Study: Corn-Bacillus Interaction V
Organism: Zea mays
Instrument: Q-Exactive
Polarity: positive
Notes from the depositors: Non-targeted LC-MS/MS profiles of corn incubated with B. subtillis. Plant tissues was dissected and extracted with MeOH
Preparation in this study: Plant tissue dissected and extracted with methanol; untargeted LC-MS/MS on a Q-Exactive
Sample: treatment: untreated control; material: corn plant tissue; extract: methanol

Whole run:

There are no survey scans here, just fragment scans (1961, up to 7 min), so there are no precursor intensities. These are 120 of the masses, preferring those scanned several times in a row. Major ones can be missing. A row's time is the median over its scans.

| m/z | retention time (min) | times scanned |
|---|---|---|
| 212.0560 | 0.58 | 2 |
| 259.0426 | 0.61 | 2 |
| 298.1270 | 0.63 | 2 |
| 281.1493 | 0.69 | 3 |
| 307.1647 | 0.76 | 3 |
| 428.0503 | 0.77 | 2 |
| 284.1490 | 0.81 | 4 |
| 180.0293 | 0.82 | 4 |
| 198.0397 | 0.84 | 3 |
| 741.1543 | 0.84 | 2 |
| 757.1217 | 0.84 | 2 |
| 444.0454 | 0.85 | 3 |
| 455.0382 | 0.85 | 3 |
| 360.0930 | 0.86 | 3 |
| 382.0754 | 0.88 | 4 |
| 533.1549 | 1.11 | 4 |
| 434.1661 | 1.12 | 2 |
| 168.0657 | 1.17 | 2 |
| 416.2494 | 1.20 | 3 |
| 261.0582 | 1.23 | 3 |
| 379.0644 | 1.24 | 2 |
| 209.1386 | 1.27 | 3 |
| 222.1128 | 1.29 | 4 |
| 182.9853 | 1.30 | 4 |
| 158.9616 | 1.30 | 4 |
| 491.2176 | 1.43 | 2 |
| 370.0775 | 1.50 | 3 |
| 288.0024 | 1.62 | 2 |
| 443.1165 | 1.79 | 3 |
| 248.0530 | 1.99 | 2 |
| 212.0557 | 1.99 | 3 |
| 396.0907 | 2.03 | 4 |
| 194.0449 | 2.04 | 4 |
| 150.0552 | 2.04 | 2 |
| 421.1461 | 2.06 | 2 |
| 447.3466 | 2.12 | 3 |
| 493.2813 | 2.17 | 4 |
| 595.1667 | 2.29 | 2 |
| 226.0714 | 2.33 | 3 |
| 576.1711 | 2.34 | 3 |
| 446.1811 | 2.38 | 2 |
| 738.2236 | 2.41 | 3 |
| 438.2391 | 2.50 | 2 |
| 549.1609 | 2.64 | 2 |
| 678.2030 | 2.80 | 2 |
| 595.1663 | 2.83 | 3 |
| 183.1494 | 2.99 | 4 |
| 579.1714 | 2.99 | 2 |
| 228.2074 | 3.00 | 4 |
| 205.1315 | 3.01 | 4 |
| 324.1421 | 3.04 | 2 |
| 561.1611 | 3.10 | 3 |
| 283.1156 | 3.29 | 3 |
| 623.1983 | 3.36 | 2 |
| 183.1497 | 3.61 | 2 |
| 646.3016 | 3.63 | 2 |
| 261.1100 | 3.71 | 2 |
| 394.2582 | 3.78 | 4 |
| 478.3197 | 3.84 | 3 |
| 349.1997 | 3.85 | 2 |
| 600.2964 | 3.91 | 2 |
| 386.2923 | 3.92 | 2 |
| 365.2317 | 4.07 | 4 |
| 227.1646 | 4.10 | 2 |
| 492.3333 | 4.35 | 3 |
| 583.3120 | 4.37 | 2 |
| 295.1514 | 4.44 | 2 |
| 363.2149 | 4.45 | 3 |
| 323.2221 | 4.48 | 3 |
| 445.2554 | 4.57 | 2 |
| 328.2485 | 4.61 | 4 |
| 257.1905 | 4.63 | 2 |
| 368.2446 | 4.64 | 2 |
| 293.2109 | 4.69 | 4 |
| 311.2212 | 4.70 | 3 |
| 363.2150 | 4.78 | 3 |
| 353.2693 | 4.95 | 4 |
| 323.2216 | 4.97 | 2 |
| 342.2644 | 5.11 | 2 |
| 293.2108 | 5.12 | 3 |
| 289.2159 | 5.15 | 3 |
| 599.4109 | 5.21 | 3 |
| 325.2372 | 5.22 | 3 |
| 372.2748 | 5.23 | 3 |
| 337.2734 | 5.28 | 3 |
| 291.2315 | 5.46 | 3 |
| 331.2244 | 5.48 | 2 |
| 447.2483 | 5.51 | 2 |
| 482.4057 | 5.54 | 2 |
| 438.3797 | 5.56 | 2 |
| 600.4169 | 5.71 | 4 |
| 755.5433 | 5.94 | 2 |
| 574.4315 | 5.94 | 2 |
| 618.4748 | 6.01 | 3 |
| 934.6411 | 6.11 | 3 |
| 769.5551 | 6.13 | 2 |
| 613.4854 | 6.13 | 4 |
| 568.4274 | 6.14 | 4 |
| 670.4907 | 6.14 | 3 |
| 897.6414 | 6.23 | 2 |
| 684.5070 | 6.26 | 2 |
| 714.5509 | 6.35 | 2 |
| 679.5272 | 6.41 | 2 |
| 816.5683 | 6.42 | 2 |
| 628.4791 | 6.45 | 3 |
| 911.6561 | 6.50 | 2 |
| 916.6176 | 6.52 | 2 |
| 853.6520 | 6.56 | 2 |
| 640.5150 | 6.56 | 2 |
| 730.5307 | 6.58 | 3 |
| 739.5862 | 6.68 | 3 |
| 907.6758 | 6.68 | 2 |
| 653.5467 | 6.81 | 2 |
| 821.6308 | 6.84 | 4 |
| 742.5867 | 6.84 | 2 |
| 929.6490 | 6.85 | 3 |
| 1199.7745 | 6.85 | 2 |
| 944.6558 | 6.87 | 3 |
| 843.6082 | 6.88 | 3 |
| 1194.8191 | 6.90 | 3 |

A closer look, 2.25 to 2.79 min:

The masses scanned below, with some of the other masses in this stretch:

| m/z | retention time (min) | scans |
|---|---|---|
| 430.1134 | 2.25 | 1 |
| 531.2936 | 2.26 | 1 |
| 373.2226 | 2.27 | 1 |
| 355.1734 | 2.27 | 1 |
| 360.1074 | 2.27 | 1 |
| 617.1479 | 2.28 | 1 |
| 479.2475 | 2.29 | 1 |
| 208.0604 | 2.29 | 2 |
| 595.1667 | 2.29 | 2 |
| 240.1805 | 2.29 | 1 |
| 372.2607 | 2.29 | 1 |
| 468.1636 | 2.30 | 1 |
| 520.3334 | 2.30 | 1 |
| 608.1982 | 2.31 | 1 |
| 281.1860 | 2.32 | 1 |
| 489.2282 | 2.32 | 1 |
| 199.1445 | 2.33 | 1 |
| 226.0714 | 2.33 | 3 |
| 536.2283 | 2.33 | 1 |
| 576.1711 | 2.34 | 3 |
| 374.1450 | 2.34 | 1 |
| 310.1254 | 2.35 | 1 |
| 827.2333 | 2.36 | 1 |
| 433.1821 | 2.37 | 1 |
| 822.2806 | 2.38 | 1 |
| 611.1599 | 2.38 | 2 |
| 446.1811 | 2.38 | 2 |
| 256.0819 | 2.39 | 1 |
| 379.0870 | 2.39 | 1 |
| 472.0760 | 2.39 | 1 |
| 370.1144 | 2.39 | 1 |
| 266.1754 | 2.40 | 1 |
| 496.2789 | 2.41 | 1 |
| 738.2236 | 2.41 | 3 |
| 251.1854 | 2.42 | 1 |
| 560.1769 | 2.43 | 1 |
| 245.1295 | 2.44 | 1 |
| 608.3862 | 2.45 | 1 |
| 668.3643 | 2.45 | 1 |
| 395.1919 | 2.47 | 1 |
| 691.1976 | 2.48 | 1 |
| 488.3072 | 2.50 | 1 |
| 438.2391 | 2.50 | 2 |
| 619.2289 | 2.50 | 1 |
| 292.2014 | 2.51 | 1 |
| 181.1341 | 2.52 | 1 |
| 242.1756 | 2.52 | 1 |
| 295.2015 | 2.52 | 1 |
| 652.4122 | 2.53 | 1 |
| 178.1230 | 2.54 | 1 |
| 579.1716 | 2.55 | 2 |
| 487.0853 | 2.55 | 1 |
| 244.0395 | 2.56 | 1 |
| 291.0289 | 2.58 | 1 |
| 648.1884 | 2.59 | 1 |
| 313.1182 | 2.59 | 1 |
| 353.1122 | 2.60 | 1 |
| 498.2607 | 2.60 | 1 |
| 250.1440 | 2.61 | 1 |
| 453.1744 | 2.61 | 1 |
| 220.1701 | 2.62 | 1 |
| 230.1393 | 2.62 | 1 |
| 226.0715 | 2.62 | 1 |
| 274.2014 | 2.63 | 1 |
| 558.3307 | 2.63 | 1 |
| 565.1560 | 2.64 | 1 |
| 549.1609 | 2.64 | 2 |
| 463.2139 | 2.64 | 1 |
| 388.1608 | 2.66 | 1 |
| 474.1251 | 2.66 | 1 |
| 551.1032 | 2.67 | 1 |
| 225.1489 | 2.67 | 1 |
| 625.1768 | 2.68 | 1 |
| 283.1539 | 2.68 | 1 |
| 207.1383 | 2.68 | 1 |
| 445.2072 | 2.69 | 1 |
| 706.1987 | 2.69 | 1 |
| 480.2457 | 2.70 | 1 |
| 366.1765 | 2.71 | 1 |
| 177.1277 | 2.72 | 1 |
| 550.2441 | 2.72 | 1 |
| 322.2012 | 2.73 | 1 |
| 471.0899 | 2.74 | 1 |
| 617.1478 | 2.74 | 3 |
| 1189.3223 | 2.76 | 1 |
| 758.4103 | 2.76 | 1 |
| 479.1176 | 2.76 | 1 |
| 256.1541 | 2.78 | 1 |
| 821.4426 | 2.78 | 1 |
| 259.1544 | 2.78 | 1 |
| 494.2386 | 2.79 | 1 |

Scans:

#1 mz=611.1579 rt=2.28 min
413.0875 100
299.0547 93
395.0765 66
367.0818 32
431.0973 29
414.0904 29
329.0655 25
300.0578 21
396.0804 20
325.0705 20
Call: Ion formula C27H31O16+; adduct and structure open. (p = 1.00). Likely class: Flavonoids.
Assigned peaks:
  431.0973: C21H19O10+ (C6H12O6 lost)
  413.0875: C21H17O9+ (C6H14O7 lost)
  367.0818: C20H15O7+
  329.0655: C17H13O7+
  325.0705: C18H13O6+
  299.0547: C16H11O6+

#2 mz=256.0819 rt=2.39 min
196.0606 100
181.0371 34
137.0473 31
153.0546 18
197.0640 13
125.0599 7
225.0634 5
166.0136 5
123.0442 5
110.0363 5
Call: Likely formula C11H13NO6 ([M+H]+, ion C11H14NO6+). (p = 0.98).
Assigned peaks:
  196.0606: C9H10NO4+ (C2H4O2 lost)
  181.0371: C8H7NO4+•
  166.0136: C7H4NO4+ (C4H10O2 lost)
  153.0546: C8H9O3+ (C3H5NO3 lost)
  137.0473: C7H7NO2+•
  125.0599: C7H9O2+ (C4H5NO4 lost)
  123.0442: C7H7O2+ (C4H7NO4 lost)

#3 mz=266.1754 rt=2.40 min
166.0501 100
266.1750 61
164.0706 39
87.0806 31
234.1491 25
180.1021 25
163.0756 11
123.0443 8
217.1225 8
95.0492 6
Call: Likely formula C15H23NO3 ([M+H]+, ion C15H24NO3+). (p = 0.77).
Assigned peaks:
  266.1750: C15H24NO3+ (precursor)
  234.1491: C14H20NO2+ (CH4O lost)
  217.1225: C14H17O2+
  180.1021: C10H14NO2+ (C5H10O lost)
  166.0501: C8H8NO3+ (C7H16 lost)
  164.0706: C9H10NO2+ (C6H14O lost)
  163.0756: C10H11O2+ (C5H13NO lost)
  123.0443: C7H7O2+ (C8H17NO lost)
  95.0492: C6H7O+ (C9H17NO2 lost)
  87.0806: C5H11O+ (C10H13NO2 lost)

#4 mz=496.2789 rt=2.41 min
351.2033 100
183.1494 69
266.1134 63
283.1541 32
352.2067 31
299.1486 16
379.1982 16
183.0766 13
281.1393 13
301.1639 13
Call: Likely formula C23H37N5O7 ([M+H]+, ion C23H38N5O7+). (p = 0.93). Likely class: Polypeptides.
Candidates for C23H37N5O7 [M+H]+, with the chance of each:
  CCC(C)C(NC(=O)C1CCCN1C(=O)CNC(=O)C1CCC(=O)N1)C(=O)NC(C(=O)O)C(C)C (in silico) 0.15
  CC(C)CC(NC(=O)C1CCCN1C(=O)CNC(=O)C1CCC(=O)N1)C(=O)NC(C(=O)O)C(C)C (in silico) 0.04
  something else 0.81
Assigned peaks:
  379.1982: C18H27N4O5+ (C5H11NO2 lost)
  351.2033: C17H27N4O4+ (C6H11NO3 lost)
  301.1639: C15H25O6+ (C8H13N5O lost)
  299.1486: C15H23O6+ (C8H15N5O lost)
  283.1541: C15H23O5+
  281.1393: C15H21O5+
  266.1134: C12H16N3O4+
  183.1494: C10H19N2O+
  183.0766: C8H11N2O3+

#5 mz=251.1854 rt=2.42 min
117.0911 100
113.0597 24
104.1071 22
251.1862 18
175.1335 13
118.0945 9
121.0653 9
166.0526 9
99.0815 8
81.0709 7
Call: Likely formula C12H26O5 ([M+H]+, ion C12H27O5+). (p = 0.92). Likely class: Organooxygen compounds.
Candidates for C12H26O5 [M+H]+, with the chance of each:
  Tetrapropylene glycol, CC(O)COC(C)COC(C)COC(C)CO 0.15
  3-[3-[3-(3-hydroxypropoxy)propoxy]propoxy]propan-1-ol, OCCCOCCCOCCCOCCCO 0.07
  CC(O)COC(C)COCC(C)OCC(C)O 0.06
  CC(O)COCC(C)OC(C)COCC(C)O 0.04
  something else 0.68
Assigned peaks:
  251.1862: C12H27O5+ (precursor)
  175.1335: C9H19O3+ (C3H8O2 lost)
  121.0653: C8H9O+
  117.0911: C6H13O2+ (C6H14O3 lost)
  113.0597: C6H9O2+
  99.0815: C6H11O+
  81.0709: C6H9+

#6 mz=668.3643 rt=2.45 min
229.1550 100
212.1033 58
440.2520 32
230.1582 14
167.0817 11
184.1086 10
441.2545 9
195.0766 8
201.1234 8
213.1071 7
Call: Likely formula C30H49N7O10 ([M+H]+, ion C30H50N7O10+). (p = 0.99). Likely class: Peptidomimetics.
Assigned peaks:
  229.1550: C11H21N2O3+
  212.1033: C9H14N3O3+
  201.1234: C9H17N2O3+
  195.0766: C9H11N2O3+
  184.1086: C8H14N3O2+
  167.0817: C8H11N2O2+

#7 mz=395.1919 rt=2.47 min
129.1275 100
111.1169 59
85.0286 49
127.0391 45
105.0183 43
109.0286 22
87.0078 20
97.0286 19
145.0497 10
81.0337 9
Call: Likely formula C17H30O10 ([M+H]+, ion C17H31O10+). (p = 0.96). Likely class: Fatty Acyls.
Assigned peaks:
  145.0497: C6H9O4+
  129.1275: C8H17O+
  127.0391: C6H7O3+
  111.1169: C8H15+
  109.0286: C6H5O2+
  105.0183: C3H5O4+
  97.0286: C5H5O2+
  87.0078: C3H3O3+
  85.0286: C4H5O2+
  81.0337: C5H5O+

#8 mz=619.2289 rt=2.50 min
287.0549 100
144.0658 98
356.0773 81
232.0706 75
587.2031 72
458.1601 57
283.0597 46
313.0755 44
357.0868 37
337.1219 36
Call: Neutral losses: CH4O to 587.2031. Low-mass fragments fit 144.0658 C6H10NO3+. No confident formula. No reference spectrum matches.

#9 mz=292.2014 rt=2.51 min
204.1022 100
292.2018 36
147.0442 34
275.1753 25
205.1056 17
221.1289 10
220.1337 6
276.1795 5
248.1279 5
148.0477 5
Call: Ion formula C16H26N3O2+; adduct and structure open. (p = 1.00).
Assigned peaks:
  292.2018: C16H26N3O2+ (precursor)
  275.1753: C16H23N2O2+ (NH3 lost)
  221.1289: C12H17N2O2+ (C4H9N lost)
  220.1337: C13H18NO2+ (C3H8N2 lost)
  204.1022: C12H14NO2+ (C4H12N2 lost)
  147.0442: C9H7O2+ (C7H19N3 lost)

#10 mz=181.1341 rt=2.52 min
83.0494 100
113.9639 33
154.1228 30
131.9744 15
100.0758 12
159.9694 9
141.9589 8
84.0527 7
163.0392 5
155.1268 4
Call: Likely formula C10H16N2O ([M+H]+, ion C10H17N2O+). (p = 0.86).
Assigned peaks:
  154.1228: C9H16NO+ (HCN lost)
  100.0758: C5H10NO+ (C5H7N lost)
  83.0494: C5H7O+ (C5H10N2 lost)

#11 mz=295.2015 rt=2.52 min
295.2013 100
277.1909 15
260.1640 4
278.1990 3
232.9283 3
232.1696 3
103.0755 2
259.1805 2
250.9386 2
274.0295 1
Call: C16H27N2O3+ fits the precursor's mass; [M+H]+ of C16H26N2O3. Structure not assigned.
Assigned peaks:
  295.2013: C16H27N2O3+ (precursor)
  278.1990: C16H26N2O2+•
  277.1909: C16H25N2O2+ (H2O lost)
  260.1640: C16H22NO2+ (H2O + NH3 lost)
  259.1805: C16H23N2O+ (2 H2O lost)
  232.1696: C15H22NO+ (CH5NO2 lost)
  103.0755: C5H11O2+ (C11H16N2O lost)

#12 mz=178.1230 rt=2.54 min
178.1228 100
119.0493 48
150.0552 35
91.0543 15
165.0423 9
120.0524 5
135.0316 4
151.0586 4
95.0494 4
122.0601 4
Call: Ion formula C11H16NO+; adduct and structure open. (p = 0.96).
Assigned peaks:
  178.1228: C11H16NO+ (precursor)
  122.0601: C7H8NO+ (C4H8 lost)
  119.0493: C8H7O+ (C3H9N lost)
  95.0494: C6H7O+ (C5H9N lost)
  91.0543: C7H7+ (C4H9NO lost)

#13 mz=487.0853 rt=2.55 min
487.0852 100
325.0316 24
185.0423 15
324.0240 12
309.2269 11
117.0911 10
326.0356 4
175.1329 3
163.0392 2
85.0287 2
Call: [M+Na]+ of C21H20O12: Hyperoside, O=c1c(OC2OC(CO)C(O)C(O)C2O)c(-c2ccc(O)c(O)c2)oc2cc(O)cc(O)c12, or an isomer much like it. (p = 0.98). Likely class: Flavonoids.
Assigned peaks:
  487.0852: C21H20NaO12+ (precursor)
  325.0316: C15H10NaO7+ (C6H10O5 lost)
  324.0240: C15H9NaO7+•
  185.0423: C6H10NaO5+
  163.0392: C9H7O3+
  117.0911: C6H13O2+
  85.0287: C4H5O2+

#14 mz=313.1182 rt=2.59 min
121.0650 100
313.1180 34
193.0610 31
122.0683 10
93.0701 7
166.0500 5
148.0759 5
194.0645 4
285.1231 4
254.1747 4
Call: Likely formula C17H16N2O4 ([M+H]+, ion C17H17N2O4+). This scan alone may not settle the call. (p = 0.81).
Candidates, with the chance of each:
  O=C1COc2cc(C(=O)NC3CCCc4occc43)ccc2N1 as [M+H]+ 0.09
  Miraxanthin-III, O=C(O)C1=CC(=CC=NCCc2ccc(O)cc2)CC(C(=O)O)N1 as [M+H-H2O]+ 0.04
  O=C(C=Cc1ccc([N+](=O)[O-])cc1)NCCc1ccc(O)cc1 as [M+H]+ 0.03
  something else 0.84
Assigned peaks:
  313.1180: C17H17N2O4+ (precursor)
  193.0610: C9H9N2O3+ (C8H8O lost)
  166.0500: C8H8NO3+ (C9H9NO lost)
  148.0759: C9H10NO+ (C8H7NO3 lost)
  121.0650: C8H9O+ (C9H8N2O3 lost)
  93.0701: C7H9+

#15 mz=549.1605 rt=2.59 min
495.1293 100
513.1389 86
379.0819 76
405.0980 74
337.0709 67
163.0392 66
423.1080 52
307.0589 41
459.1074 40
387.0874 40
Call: Likely formula C26H28O13 ([M+H]+, ion C26H29O13+). (p = 0.99). Likely class: Flavonoids.
Candidates for C26H28O13 [M+H]+, with the chance of each:
  CC1OC(c2c(O)c(C3OCC(O)C(O)C3O)c3oc(-c4ccc(O)cc4)cc(=O)c3c2O)C(O)C(O)C1O (in silico) 0.07
  CC1OC(c2c(O)c(C3OCC(O)C(O)C3O)c(O)c3c(=O)cc(-c4ccc(O)cc4)oc23)C(O)C(O)C1O (in silico) 0.03
  something else 0.90
Assigned peaks:
  513.1389: C26H25O11+ (2 H2O lost)
  495.1293: C26H23O10+ (3 H2O lost)
  459.1074: C26H19O8+
  423.1080: C23H19O8+
  405.0980: C23H17O7+
  387.0874: C23H15O6+
  337.0709: C19H13O6+
  307.0589: C18H11O5+
  163.0392: C9H7O3+

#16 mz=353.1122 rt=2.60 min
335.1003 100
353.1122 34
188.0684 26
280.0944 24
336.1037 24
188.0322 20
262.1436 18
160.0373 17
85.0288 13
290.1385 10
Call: Neutral losses: H2O to 335.1003. Low-mass fragments fit 85.0288 C4H5O2+. No confident formula. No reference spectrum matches.

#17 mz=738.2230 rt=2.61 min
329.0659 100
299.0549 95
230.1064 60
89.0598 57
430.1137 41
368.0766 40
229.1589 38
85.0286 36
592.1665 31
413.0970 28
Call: Best ion formula, uncertain: C33H40NO18+. (p = 0.56).
Assigned peaks:
  592.1665: C27H30NO14+ (C6H10O4 lost)
  430.1137: C21H20NO9+
  413.0970: C17H19NO11+•
  368.0766: C19H14NO7+
  329.0659: C17H13O7+
  299.0549: C16H11O6+
  229.1589: C16H21O+
  89.0598: C4H9O2+
  85.0286: C4H5O2+

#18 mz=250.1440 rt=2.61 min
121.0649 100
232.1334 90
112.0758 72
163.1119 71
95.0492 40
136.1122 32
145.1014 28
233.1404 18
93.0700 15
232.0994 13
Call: Ion formula C14H20NO3+; adduct and structure open. (p = 1.00).
Assigned peaks:
  233.1404: C14H19NO2+•
  232.1334: C14H18NO2+ (H2O lost)
  163.1119: C11H15O+ (C3H5NO2 lost)
  145.1014: C11H13+ (C3H7NO3 lost)
  136.1122: C9H14N+ (C5H6O3 lost)
  121.0649: C8H9O+ (C6H11NO2 lost)
  112.0758: C6H10NO+ (C8H10O2 lost)
  95.0492: C6H7O+ (C8H13NO2 lost)
  93.0700: C7H9+ (C7H11NO3 lost)

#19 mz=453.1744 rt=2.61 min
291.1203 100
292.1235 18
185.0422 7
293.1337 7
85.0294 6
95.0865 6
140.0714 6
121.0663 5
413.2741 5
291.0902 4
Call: Best ion formula, uncertain: C20H30NaO10+. (p = 0.68).
Assigned peaks:
  291.1203: C14H20NaO5+ (C6H10O5 lost)
  185.0422: C6H10NaO5+
  95.0865: C7H11+
  85.0294: C4H5O2+

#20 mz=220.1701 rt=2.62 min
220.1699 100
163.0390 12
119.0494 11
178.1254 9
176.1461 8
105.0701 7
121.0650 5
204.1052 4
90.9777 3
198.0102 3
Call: Ion formula C14H22NO+; adduct and structure open.

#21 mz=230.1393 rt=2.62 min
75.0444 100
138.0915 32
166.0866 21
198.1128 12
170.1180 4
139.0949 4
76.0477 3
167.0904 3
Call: Likely formula C11H19NO4 ([M+H]+, ion C11H20NO4+). (p = 0.76).
Assigned peaks:
  198.1128: C10H16NO3+ (CH4O lost)
  166.0866: C9H12NO2+
  138.0915: C8H12NO+ (C3H8O3 lost)
  75.0444: C3H7O2+ (C8H13NO2 lost)

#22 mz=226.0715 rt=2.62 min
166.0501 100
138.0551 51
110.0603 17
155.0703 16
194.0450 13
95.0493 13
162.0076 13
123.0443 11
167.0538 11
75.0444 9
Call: Likely formula C10H11NO5 ([M+H]+, ion C10H12NO5+). (p = 0.97).
Assigned peaks:
  194.0450: C9H8NO4+ (CH4O lost)
  166.0501: C8H8NO3+ (C2H4O2 lost)
  155.0703: C8H11O3+ (C2HNO2 lost)
  138.0551: C7H8NO2+ (C3H4O3 lost)
  123.0443: C7H7O2+ (C3H5NO3 lost)
  110.0603: C6H8NO+ (C4H4O4 lost)
  95.0493: C6H7O+ (C4H5NO4 lost)
  75.0444: C3H7O2+ (C7H5NO3 lost)

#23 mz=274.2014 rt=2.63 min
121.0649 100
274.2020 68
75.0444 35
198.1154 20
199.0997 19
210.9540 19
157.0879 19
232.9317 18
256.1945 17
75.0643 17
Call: Best ion formula, uncertain: C14H28NO4+.

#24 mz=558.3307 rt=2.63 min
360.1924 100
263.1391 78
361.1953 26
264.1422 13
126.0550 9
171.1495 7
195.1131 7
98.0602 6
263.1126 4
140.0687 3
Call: Likely CC(C)C(N)C(=O)NC(C(=O)N1CCCC1C(=O)N1CCCC1C(=O)NC(Cc1ccccc1)C(=O)O)C(C)C or a close isomer (C29H43N5O6, [M+H]+). (p = 0.78). Likely class: Polypeptides.
Assigned peaks:
  360.1924: C19H26N3O4+ (C10H18N2O2 lost)
  263.1391: C14H19N2O3+
  195.1131: C10H15N2O2+
  171.1495: C9H19N2O+
  126.0550: C6H8NO2+
  98.0602: C5H8NO+

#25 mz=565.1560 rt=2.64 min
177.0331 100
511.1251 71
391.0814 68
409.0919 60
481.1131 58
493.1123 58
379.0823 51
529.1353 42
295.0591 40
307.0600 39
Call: Neutral losses: 2 H2O to 529.1353, 3 H2O to 511.1251. No confident formula. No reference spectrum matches.

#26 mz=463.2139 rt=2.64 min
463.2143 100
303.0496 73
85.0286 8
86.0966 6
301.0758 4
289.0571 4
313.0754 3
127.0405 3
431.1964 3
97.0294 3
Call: Low-mass fragments fit 86.0966 C5H12N+, 85.0286 C4H5O2+. No confident formula. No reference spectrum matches.

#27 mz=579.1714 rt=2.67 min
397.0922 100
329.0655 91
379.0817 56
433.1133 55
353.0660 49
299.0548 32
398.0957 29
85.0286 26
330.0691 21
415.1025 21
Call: [M+H]+ of C27H30O14; a weak lead is CC1OC(OC2C(c3c(O)cc4oc(-c5ccc(O)c(O)c5)cc(=O)c4c3O)OC(C)C(O)C2O)C(O)C(O)C1O or something close to it. (p = 0.51). Likely class: Flavonoids.
Candidates for C27H30O14 [M+H]+, with the chance of each:
  CC1OC(OC2C(c3c(O)cc4oc(-c5ccc(O)c(O)c5)cc(=O)c4c3O)OC(C)C(O)C2O)C(O)C(O)C1O 0.11
  something else 0.89
Assigned peaks:
  433.1133: C21H21O10+ (C6H10O4 lost)
  415.1025: C21H19O9+ (C6H12O5 lost)
  397.0922: C21H17O8+ (C6H14O6 lost)
  353.0660: C19H13O7+
  329.0655: C17H13O7+
  299.0548: C16H11O6+
  85.0286: C4H5O2+

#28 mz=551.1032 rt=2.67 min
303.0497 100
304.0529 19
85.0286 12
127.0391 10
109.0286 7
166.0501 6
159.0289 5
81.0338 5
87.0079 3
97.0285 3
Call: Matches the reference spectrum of Quercetin 3-O-malonylglucoside. Formula C24H22O15, ion [M+H]+, structure O=C(O)CC(=O)OCC1OC(Oc2c(-c3ccc(O)c(O)c3)oc3cc(O)cc(O)c3c2=O)C(O)C(O)C1O. No standard was run, so an isomer is possible. (Flavonoids).
Assigned peaks:
  303.0497: C15H11O7+
  159.0289: C6H7O5+
  127.0391: C6H7O3+
  109.0286: C6H5O2+
  97.0285: C5H5O2+
  87.0079: C3H3O3+
  85.0286: C4H5O2+
  81.0338: C5H5O+

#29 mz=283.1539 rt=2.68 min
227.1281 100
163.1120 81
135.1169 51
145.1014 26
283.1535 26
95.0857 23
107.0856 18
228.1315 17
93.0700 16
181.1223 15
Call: Likely formula C15H22O5 ([M+H]+, ion C15H23O5+). (p = 0.79).
Assigned peaks:
  283.1535: C15H23O5+ (precursor)
  227.1281: C12H19O4+ (C3H4O lost)
  181.1223: C11H17O2+ (C4H6O3 lost)
  163.1120: C11H15O+ (C4H8O4 lost)
  145.1014: C11H13+ (C4H10O5 lost)
  135.1169: C10H15+ (C5H8O5 lost)
  107.0856: C8H11+ (C7H12O5 lost)
  95.0857: C7H11+ (C8H12O5 lost)
  93.0700: C7H9+ (C8H14O5 lost)

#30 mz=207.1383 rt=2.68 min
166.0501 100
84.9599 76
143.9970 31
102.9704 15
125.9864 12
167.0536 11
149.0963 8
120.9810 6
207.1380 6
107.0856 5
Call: Ion formula C13H19O2+; adduct and structure open. This scan alone may not settle the call. Some main peaks are unassigned, so the spectrum may be mixed.

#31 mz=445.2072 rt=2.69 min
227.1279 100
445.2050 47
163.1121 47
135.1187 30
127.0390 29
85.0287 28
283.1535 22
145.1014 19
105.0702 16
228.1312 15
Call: Ion formula C22H29N4O6+; adduct and structure open. May be an in-source fragment. (p = 0.90).
Assigned peaks:
  445.2050: C22H29N4O6+ (precursor)
  283.1535: C15H23O5+ (C7H6N4O lost)
  163.1121: C11H15O+
  145.1014: C11H13+
  127.0390: C6H7O3+
  105.0702: C8H9+
  85.0287: C4H5O2+

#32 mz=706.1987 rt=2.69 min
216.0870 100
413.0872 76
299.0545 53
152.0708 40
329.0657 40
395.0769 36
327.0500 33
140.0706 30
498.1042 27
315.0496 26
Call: Best ion formula, uncertain: C32H36NO17+. (p = 0.56).
Assigned peaks:
  498.1042: C24H20NO11+
  413.0872: C21H17O9+
  395.0769: C21H15O8+
  329.0657: C17H13O7+
  327.0500: C17H11O7+
  315.0496: C16H11O7+
  299.0545: C16H11O6+
  216.0870: C9H14NO5+
  152.0708: C8H10NO2+
  140.0706: C7H10NO2+

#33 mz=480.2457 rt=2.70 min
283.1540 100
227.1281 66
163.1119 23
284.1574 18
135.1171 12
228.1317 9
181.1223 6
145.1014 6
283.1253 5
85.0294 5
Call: Best ion formula, uncertain: C21H38NO11+. (p = 0.51).
Assigned peaks:
  283.1540: C15H23O5+ (C6H15NO6 lost)
  227.1281: C12H19O4+
  181.1223: C11H17O2+
  163.1119: C11H15O+
  145.1014: C11H13+
  135.1171: C10H15+
  85.0294: C4H5O2+

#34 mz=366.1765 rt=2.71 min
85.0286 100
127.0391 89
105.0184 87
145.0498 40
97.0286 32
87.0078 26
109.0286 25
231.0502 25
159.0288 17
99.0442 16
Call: [M+NH4]+ of C15H24O9; a weak lead is CCC=CCCOC1OC(COC(=O)CC(=O)O)C(O)C(O)C1O or something close to it. (p = 0.51).
Candidates for C15H24O9 [M+NH4]+, with the chance of each:
  CCC=CCCOC1OC(COC(=O)CC(=O)O)C(O)C(O)C1O 0.43
  something else 0.57
Assigned peaks:
  159.0288: C6H7O5+
  145.0498: C6H9O4+
  127.0391: C6H7O3+
  109.0286: C6H5O2+
  105.0184: C3H5O4+
  99.0442: C5H7O2+
  97.0286: C5H5O2+
  87.0078: C3H3O3+
  85.0286: C4H5O2+

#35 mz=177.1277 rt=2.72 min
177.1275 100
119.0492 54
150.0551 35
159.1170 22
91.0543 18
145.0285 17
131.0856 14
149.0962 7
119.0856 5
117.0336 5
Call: Likely formula C12H16O ([M+H]+, ion C12H17O+). (p = 0.80).
Assigned peaks:
  177.1275: C12H17O+ (precursor)
  159.1170: C12H15+ (H2O lost)
  149.0962: C10H13O+ (C2H4 lost)
  131.0856: C10H11+ (C2H6O lost)
  119.0856: C9H11+ (C3H6O lost)
  119.0492: C8H7O+ (C4H10 lost)
  91.0543: C7H7+ (C5H10O lost)

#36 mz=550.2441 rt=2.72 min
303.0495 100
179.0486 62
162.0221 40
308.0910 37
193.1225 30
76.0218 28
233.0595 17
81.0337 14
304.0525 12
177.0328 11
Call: Likely formula C23H39N3O10S ([M+H]+, ion C23H40N3O10S+). (p = 0.92). Likely class: Carboxylic acids and derivatives.
Assigned peaks:
  308.0910: C10H18N3O6S+
  303.0495: C7H15N2O9S+
  193.1225: C12H17O2+
  162.0221: C5H8NO3S+
  81.0337: C5H5O+
  76.0218: C2H6NS+

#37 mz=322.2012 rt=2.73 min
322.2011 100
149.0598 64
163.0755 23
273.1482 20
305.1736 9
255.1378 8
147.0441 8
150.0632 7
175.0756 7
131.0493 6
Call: Ion formula C18H28NO4+; adduct and structure open. (p = 0.99).
Assigned peaks:
  322.2011: C18H28NO4+ (precursor)
  305.1736: C18H25O4+ (NH3 lost)
  273.1482: C17H21O3+
  255.1378: C17H19O2+
  175.0756: C11H11O2+ (C7H17NO2 lost)
  163.0755: C10H11O2+ (C8H17NO2 lost)
  149.0598: C9H9O2+ (C9H19NO2 lost)
  147.0441: C9H7O2+ (C9H21NO2 lost)
  131.0493: C9H7O+ (C9H21NO3 lost)

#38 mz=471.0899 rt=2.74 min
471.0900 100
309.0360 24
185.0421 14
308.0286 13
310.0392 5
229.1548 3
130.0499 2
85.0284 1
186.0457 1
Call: Likely Kaempferol-3-O-glucoside, O=c1c(OC2OC(CO)C(O)C(O)C2O)c(-c2ccc(O)cc2)oc2cc(O)cc(O)c12 or a close isomer (C21H20O11, [M+Na]+). (p = 0.82). Likely class: Flavonoids.
Assigned peaks:
  471.0900: C21H20NaO11+ (precursor)
  309.0360: C15H10NaO6+ (C6H10O5 lost)
  308.0286: C15H9NaO6+•
  185.0421: C6H10NaO5+
  85.0284: C4H5O2+

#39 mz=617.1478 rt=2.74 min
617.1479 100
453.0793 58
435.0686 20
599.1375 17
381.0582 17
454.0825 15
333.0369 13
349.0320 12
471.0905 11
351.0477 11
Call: Likely 2''-O-rhamnosylisoorietin, CC1OC(OC2C(c3c(O)cc4oc(-c5ccc(O)c(O)c5)cc(=O)c4c3O)OC(CO)C(O)C2O)C(O)C(O)C1O or a close isomer (C27H30O15, [M+Na]+). (p = 0.85).
Candidates for C27H30O15 [M+Na]+, with the chance of each:
  2''-O-rhamnosylisoorietin, CC1OC(OC2C(c3c(O)cc4oc(-c5ccc(O)c(O)c5)cc(=O)c4c3O)OC(CO)C(O)C2O)C(O)C(O)C1O 0.33
  Orientin 2''-O-rhamnoside, CC1OC(OC2C(c3c(O)cc(O)c4c(=O)cc(-c5ccc(O)c(O)c5)oc34)OC(CO)C(O)C2O)C(O)C(O)C1O 0.04
  something else 0.63
Assigned peaks:
  617.1479: C27H30NaO15+ (precursor)
  599.1375: C27H28NaO14+ (H2O lost)
  471.0905: C21H20NaO11+ (C6H10O4 lost)
  453.0793: C21H18NaO10+ (C6H12O5 lost)
  435.0686: C21H16NaO9+ (C6H14O6 lost)
  381.0582: C18H14NaO8+
  351.0477: C17H12NaO7+
  349.0320: C17H10NaO7+
  333.0369: C17H10NaO6+

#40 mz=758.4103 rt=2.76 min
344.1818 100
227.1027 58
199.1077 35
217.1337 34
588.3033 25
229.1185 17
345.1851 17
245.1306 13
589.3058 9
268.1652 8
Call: Likely formula C37H55N7O10 ([M+H]+, ion C37H56N7O10+). (p = 0.87). Likely class: Carboxylic acids and derivatives.
Candidates for C37H55N7O10 [M+H]+, with the chance of each:
  CC(NC(=O)C(N)C(C)C)C(=O)N1CCCC1C(=O)NC(Cc1ccccc1)C(=O)N1CCCC1C(=O)NC(CCC(=O)O)C(=O)NC(C(=O)O)C(C)C (in silico) 0.22
  something else 0.78
Assigned peaks:
  268.1652: C13H22N3O3+
  217.1337: C13H17N2O+
  199.1077: C9H15N2O3+

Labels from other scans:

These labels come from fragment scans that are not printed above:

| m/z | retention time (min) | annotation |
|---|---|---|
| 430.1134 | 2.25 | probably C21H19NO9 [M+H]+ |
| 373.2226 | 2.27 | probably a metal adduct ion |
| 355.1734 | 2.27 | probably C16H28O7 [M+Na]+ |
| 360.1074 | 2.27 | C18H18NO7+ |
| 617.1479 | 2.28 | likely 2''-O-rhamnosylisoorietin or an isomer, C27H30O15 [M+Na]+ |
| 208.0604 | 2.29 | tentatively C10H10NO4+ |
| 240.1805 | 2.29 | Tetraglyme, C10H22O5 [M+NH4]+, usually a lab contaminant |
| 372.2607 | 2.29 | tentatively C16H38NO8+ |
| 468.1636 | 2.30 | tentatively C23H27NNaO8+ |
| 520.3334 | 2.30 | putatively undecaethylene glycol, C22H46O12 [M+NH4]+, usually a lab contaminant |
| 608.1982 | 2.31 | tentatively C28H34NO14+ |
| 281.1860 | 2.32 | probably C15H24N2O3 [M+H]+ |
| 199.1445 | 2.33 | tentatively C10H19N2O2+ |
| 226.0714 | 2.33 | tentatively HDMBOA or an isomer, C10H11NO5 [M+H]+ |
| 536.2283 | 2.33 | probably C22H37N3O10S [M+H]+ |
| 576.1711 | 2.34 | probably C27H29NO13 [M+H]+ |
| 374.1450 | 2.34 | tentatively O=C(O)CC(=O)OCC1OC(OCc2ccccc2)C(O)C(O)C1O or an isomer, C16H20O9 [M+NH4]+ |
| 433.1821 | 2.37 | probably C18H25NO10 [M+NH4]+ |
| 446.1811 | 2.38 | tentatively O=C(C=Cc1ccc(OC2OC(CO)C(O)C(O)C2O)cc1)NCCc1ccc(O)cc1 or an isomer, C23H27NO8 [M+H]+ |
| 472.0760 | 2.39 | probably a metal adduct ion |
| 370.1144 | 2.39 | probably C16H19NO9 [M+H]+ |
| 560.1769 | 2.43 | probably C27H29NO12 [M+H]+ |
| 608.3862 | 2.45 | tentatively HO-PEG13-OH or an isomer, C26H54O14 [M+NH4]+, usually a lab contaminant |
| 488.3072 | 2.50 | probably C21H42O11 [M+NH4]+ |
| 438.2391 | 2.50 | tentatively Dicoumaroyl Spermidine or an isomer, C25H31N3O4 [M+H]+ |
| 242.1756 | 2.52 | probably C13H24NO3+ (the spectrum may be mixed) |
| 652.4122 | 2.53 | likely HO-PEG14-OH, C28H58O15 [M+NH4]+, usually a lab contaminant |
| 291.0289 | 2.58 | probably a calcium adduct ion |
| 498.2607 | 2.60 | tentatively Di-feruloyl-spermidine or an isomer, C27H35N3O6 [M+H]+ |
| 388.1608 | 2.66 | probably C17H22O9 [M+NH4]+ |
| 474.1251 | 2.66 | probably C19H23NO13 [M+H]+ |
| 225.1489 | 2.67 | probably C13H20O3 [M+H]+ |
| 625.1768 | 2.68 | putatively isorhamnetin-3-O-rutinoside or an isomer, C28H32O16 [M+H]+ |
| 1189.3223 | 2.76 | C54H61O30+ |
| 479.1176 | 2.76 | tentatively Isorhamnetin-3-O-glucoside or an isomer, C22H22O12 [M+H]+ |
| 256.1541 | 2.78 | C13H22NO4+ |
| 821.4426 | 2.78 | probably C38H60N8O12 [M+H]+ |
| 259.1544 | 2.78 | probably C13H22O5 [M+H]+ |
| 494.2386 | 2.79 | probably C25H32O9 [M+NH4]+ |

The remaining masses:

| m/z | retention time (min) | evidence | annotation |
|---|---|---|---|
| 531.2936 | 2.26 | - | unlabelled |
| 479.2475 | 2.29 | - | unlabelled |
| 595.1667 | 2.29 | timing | probably [M+H]+ of the molecule that gives 617.1479 (likely 2''-O-rhamnosylisoorietin or an isomer) |
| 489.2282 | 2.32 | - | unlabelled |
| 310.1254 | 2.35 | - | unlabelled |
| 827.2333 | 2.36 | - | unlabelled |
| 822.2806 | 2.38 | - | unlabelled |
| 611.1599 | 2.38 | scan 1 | C27H31O16+ |
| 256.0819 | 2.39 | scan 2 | probably C11H13NO6 [M+H]+ |
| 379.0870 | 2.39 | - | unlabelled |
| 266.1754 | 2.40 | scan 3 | probably C15H23NO3 [M+H]+ |
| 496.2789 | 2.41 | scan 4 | probably C23H37N5O7 [M+H]+ |
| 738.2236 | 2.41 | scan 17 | tentatively C33H40NO18+ |
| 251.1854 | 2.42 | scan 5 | probably C12H26O5 [M+H]+ |
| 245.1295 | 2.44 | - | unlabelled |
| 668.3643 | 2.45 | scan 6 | probably C30H49N7O10 [M+H]+ |
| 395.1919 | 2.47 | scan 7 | probably C17H30O10 [M+H]+ |
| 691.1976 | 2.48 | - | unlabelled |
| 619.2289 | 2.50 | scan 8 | unlabelled |
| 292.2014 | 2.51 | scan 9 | C16H26N3O2+ |
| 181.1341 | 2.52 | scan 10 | probably C10H16N2O [M+H]+ |
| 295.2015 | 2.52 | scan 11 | probably C16H26N2O3 [M+H]+ |
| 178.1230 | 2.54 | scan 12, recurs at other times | C11H16NO+ (perhaps background, or a peak's tail) |
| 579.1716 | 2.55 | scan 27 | tentatively CC1OC(OC2C(c3c(O)cc4oc(-c5ccc(O)c(O)c5)cc(=O)c4c3O)OC(C)C(O)C2O)C(O)C(O)C1O or an isomer, C27H30O14 [M+H]+ |
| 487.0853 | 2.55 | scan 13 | Hyperoside or an isomer, C21H20O12 [M+Na]+ |
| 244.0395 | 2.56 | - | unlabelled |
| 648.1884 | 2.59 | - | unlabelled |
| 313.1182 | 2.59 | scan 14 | probably C17H16N2O4 [M+H]+ |
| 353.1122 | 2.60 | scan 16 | unlabelled |
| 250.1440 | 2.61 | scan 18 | C14H20NO3+ |
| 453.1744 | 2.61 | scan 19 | tentatively C20H30NaO10+ |
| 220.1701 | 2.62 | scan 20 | probably C14H22NO+ |
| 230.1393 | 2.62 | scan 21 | probably C11H19NO4 [M+H]+ |
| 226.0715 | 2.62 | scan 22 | probably C10H11NO5 [M+H]+ |
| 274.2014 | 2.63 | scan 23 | tentatively C14H28NO4+ |
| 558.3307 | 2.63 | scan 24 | likely CC(C)C(N)C(=O)NC(C(=O)N1CCCC1C(=O)N1CCCC1C(=O)NC(Cc1ccccc1)C(=O)O)C(C)C or an isomer, C29H43N5O6 [M+H]+ |
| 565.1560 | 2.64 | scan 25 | unlabelled |
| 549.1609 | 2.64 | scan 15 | probably C26H28O13 [M+H]+ |
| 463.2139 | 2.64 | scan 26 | unlabelled |
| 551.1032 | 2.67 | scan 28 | putatively Quercetin 3-O-malonylglucoside or an isomer, C24H22O15 [M+H]+ |
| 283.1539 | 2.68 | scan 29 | probably C15H22O5 [M+H]+ |
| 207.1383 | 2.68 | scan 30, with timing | probably [M+H-H2O]+ of the molecule that gives 225.1489 (C13H20O3) |
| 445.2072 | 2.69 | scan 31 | probably C22H29N4O6+ |
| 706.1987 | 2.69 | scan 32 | tentatively C32H36NO17+ |
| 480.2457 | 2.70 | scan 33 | tentatively C21H38NO11+ |
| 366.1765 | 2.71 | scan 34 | tentatively CCC=CCCOC1OC(COC(=O)CC(=O)O)C(O)C(O)C1O or an isomer, C15H24O9 [M+NH4]+ |
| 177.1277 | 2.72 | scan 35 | probably C12H16O [M+H]+ |
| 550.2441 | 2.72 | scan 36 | probably C23H39N3O10S [M+H]+ |
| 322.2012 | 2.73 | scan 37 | C18H28NO4+ |
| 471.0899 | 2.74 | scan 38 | likely Kaempferol-3-O-glucoside or an isomer, C21H20O11 [M+Na]+ |
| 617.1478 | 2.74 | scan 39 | likely 2''-O-rhamnosylisoorietin or an isomer, C27H30O15 [M+Na]+ |
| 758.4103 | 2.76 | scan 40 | probably C37H55N7O10 [M+H]+ |

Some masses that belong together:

- At 2.28 min, 2 masses probably come from one molecule, likely 2''-O-rhamnosylisoorietin or an isomer (C27H30O15): 617.1479 [M+Na]+ and 595.1667 [M+H]+.
- At 2.67 min, 2 masses probably come from one molecule, C13H20O3: 225.1489 [M+H]+ and 207.1383 [M+H-H2O]+.